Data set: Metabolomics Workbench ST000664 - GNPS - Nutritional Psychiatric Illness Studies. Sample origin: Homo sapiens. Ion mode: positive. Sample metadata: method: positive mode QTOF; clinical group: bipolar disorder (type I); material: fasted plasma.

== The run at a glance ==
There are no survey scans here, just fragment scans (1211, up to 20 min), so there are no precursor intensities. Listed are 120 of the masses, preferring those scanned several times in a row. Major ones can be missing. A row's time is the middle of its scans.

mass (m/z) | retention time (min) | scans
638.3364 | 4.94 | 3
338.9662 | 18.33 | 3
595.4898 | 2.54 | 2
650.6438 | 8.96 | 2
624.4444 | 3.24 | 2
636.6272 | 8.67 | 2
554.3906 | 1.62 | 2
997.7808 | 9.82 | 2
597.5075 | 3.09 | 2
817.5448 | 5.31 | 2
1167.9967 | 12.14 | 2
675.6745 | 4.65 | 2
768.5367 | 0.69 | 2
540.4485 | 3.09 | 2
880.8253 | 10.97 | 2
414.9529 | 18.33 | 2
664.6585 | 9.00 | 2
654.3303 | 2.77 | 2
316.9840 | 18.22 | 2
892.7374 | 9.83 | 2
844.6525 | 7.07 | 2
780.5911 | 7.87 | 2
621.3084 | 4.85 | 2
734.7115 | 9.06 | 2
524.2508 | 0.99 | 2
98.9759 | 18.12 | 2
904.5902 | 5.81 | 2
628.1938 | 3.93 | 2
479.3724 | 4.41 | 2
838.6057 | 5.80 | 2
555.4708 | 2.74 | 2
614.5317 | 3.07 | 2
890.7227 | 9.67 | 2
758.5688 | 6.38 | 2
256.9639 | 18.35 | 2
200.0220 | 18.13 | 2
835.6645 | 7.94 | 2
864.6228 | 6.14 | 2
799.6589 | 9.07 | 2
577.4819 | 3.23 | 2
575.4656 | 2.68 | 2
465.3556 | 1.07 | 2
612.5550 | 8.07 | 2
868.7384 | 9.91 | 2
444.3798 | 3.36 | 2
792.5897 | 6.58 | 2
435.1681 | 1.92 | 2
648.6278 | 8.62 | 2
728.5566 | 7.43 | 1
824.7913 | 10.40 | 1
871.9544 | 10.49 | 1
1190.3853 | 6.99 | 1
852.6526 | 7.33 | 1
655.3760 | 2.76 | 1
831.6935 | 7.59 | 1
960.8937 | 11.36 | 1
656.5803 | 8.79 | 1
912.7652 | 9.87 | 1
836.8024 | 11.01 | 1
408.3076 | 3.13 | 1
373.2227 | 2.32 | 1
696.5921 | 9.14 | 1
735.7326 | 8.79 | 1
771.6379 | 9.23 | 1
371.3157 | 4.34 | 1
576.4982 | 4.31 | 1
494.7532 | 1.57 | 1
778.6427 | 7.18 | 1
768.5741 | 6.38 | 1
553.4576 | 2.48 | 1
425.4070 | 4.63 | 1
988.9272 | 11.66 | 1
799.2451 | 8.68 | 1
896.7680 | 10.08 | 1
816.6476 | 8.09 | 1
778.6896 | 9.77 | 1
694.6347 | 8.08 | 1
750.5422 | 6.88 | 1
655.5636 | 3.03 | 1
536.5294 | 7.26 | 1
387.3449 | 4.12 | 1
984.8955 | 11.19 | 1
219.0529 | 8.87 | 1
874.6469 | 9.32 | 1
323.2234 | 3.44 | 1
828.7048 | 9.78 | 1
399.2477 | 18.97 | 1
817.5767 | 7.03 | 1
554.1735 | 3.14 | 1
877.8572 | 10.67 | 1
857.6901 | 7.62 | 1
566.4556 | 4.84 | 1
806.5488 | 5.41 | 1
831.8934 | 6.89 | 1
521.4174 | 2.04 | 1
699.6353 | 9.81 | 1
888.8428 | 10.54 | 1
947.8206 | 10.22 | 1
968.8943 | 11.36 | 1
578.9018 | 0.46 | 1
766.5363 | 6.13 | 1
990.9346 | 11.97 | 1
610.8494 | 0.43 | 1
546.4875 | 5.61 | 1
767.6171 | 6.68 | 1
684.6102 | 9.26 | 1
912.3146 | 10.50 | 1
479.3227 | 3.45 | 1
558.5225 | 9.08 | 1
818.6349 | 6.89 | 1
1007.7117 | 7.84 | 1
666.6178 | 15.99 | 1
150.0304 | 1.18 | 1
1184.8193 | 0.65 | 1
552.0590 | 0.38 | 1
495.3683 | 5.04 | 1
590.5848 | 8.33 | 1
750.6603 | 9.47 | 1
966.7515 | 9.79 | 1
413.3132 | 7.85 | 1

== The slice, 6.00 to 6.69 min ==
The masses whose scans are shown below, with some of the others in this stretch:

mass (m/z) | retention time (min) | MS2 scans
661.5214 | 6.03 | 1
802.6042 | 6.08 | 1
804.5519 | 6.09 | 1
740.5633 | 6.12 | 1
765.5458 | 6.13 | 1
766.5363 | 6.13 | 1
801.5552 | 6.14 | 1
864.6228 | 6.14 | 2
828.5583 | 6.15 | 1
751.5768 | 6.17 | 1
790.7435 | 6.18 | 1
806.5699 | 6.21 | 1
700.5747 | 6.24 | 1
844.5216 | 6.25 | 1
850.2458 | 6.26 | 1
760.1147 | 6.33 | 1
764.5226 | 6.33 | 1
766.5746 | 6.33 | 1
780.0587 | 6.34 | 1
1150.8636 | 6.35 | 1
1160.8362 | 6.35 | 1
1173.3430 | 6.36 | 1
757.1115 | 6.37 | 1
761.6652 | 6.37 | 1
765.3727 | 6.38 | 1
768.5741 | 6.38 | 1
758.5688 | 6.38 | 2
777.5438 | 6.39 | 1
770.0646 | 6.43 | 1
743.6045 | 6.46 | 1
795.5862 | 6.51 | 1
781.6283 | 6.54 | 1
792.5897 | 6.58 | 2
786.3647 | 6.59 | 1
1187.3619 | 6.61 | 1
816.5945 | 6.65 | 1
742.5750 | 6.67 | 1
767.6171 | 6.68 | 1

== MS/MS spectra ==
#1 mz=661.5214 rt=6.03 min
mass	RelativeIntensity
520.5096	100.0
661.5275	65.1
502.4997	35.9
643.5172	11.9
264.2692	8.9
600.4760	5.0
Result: Likely the lipid PE-Cer 34:1;O2 (C36H73N2O6P, [M+H]+).
Peak assignments:
  264.2692 C18H34N+
  502.4997 C34H64NO+
  520.5096 C34H66NO2+ (C2H8NO4P lost)
  600.4760 C34H67NO5P+ (C2H7NO lost)
  643.5172 C36H72N2O5P+ (H2O lost)
  661.5275 precursor

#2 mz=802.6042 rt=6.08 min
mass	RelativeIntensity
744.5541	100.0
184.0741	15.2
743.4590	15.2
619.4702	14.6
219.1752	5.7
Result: Ion formula probably C43H85N3O8P+. Another ion of the same compound would help confirm this.
Peak assignments:
  184.0741 C5H15NO4P+
  219.1752 C15H23O+
  619.4702 C34H68O7P+ (C9H17N3O lost)
  744.5541 C41H79NO8P+ (C2H6N2 lost)

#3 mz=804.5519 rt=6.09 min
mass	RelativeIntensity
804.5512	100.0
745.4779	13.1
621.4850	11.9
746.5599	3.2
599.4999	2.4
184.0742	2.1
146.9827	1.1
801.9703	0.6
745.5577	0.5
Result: C44H80NNaO8P+; most likely C44H80NO8P as [M+Na]+. No structure assigned. Likely class: Glycerophospholipids.
Peak assignments:
  146.9827 C2H5NaO4P+
  745.4779 C41H71NaO8P+ (C3H9N lost)
  804.5512 precursor

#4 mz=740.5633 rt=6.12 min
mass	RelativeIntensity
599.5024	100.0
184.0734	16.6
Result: Ion formula probably C42H79NO7P+. A better scan would help confirm this.
Peak assignments:
  184.0734 C5H15NO4P+
  599.5024 C39H67O4+

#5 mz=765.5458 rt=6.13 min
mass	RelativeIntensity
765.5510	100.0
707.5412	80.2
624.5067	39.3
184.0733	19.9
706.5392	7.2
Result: Ion formula probably C40H79NO10P+. What was isolated is the M+1 isotope of that ion.

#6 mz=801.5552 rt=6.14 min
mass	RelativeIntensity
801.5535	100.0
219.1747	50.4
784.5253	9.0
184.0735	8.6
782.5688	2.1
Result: Ion formula probably C48H73N4O6+.
Peak assignments:
  219.1747 C15H23O+
  784.5253 C48H70N3O6+ (NH3 lost)
  801.5535 precursor

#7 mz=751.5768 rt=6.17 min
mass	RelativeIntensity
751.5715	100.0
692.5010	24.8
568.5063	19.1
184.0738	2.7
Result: Lipid SM 36:2;O2 (C41H81N2O6P, [M+Na]+); chains and positions are not fixed.
Peak assignments:
  692.5010 C38H72NNaO6P+ (C3H9N lost)
  751.5715 precursor

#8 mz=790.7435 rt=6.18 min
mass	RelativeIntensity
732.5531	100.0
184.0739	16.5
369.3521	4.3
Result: Ion formula probably C54H96NO2+. Much of the strong signal is not assigned to this ion.

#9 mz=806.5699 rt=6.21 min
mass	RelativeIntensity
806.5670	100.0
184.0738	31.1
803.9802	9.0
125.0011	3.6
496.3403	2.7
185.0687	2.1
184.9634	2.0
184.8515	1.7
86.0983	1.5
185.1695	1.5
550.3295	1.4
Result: Lipid: PC 38:6 (C46H80NO8P, [M+H]+).
Peak assignments:
  125.0011 C2H6O4P+
  184.0738 C5H15NO4P+
  550.3295 C30H49NO6P+
  806.5670 precursor

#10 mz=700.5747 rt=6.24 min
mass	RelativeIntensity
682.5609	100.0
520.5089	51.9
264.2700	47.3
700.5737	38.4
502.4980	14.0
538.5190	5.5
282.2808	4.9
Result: Lipid: HexCer 18:1;O2/16:0 (C40H77NO8, [M+H]+).
Peak assignments:
  264.2700 C18H34N+
  282.2808 C18H36NO+
  502.4980 C34H64NO+ (C6H14O7 lost)
  520.5089 C34H66NO2+ (C6H12O6 lost)
  538.5190 C34H68NO3+ (C6H10O5 lost)
  682.5609 C40H76NO7+ (H2O lost)
  700.5737 precursor

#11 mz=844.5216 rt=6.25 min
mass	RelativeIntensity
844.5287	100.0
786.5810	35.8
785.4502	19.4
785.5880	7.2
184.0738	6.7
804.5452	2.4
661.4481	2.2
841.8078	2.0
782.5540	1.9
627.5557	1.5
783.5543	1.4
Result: Appears at about the same time as scan 9, and the two masses fit one molecule, C46H80NO8P, as [M+H]+ there and [M+K]+ here. So this ion is probably C46H80KNO8P+.

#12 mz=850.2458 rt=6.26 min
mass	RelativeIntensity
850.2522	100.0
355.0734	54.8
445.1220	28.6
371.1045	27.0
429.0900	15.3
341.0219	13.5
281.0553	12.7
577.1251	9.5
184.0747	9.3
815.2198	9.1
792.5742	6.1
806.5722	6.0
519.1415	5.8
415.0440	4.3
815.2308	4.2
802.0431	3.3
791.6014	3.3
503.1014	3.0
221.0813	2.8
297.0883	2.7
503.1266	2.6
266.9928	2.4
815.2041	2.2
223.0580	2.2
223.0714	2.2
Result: Likely siloxane background ion.

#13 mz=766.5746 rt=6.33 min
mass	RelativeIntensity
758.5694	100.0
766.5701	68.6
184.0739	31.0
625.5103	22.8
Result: The ion is C44H81NO7P+.

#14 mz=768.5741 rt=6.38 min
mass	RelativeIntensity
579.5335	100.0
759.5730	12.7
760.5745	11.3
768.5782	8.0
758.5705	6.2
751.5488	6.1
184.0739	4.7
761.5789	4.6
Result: PG 34:0, C40H79O10P, [M+NH4]+; phosphatidylglycerol (or its isomer BMP) by its class-specific fragments.
Peak assignments:
  579.5335 C37H71O4+
  751.5488 C40H80O10P+ (NH3 lost)
  768.5782 precursor

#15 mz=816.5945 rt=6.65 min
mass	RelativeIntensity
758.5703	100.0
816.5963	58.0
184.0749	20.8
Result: Ion formula probably C48H83NO7P+. A better scan would help confirm this. Much of the strong signal is not assigned to this ion.

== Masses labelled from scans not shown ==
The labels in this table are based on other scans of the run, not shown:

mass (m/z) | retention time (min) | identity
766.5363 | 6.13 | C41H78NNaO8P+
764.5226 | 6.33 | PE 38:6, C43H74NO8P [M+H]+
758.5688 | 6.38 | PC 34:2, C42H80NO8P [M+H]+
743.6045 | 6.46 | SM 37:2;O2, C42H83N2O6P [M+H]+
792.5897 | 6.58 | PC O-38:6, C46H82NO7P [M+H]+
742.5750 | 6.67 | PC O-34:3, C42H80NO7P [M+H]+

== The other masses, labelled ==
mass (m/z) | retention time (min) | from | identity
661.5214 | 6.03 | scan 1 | likely PE-Cer 34:1;O2, C36H73N2O6P [M+H]+
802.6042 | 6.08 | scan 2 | tentatively C43H85N3O8P+
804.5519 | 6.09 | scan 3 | probably C44H80NO8P [M+Na]+
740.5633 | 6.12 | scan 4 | tentatively C42H79NO7P+
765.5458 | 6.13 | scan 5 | perhaps an isotope peak of C40H79NO10P+
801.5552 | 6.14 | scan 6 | tentatively C48H73N4O6+
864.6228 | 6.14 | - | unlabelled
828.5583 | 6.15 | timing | probably [M+Na]+ of the molecule that gives 806.5699 (PC 38:6)
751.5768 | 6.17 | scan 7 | SM 36:2;O2, C41H81N2O6P [M+Na]+
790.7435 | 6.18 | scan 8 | tentatively C54H96NO2+ (the spectrum may be mixed)
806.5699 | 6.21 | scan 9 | PC 38:6, C46H80NO8P [M+H]+
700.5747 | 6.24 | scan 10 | HexCer 18:1;O2/16:0, C40H77NO8 [M+H]+
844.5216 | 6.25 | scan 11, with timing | probably [M+K]+ of the molecule that gives 806.5699 (PC 38:6)
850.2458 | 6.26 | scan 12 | probably a siloxane background ion
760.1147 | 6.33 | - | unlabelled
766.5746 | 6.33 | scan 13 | probably C44H81NO7P+
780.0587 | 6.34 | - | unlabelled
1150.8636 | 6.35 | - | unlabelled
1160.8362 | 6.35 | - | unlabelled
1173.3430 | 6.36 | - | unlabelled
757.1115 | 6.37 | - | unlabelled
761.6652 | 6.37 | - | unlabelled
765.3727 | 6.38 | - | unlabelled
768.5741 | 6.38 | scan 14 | PG 34:0 or its isomer BMP, C40H79O10P [M+NH4]+
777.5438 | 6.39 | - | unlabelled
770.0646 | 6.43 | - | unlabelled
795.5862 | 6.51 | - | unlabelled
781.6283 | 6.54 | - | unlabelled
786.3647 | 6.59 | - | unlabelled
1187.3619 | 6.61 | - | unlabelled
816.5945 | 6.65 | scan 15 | tentatively C48H83NO7P+ (the spectrum may be mixed)
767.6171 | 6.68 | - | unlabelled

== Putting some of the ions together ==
- At 6.21 min, 3 masses probably come from one molecule, PC 38:6 (C46H80NO8P): 806.5699 [M+H]+, 828.5583 [M+Na]+ and 844.5216 [M+K]+.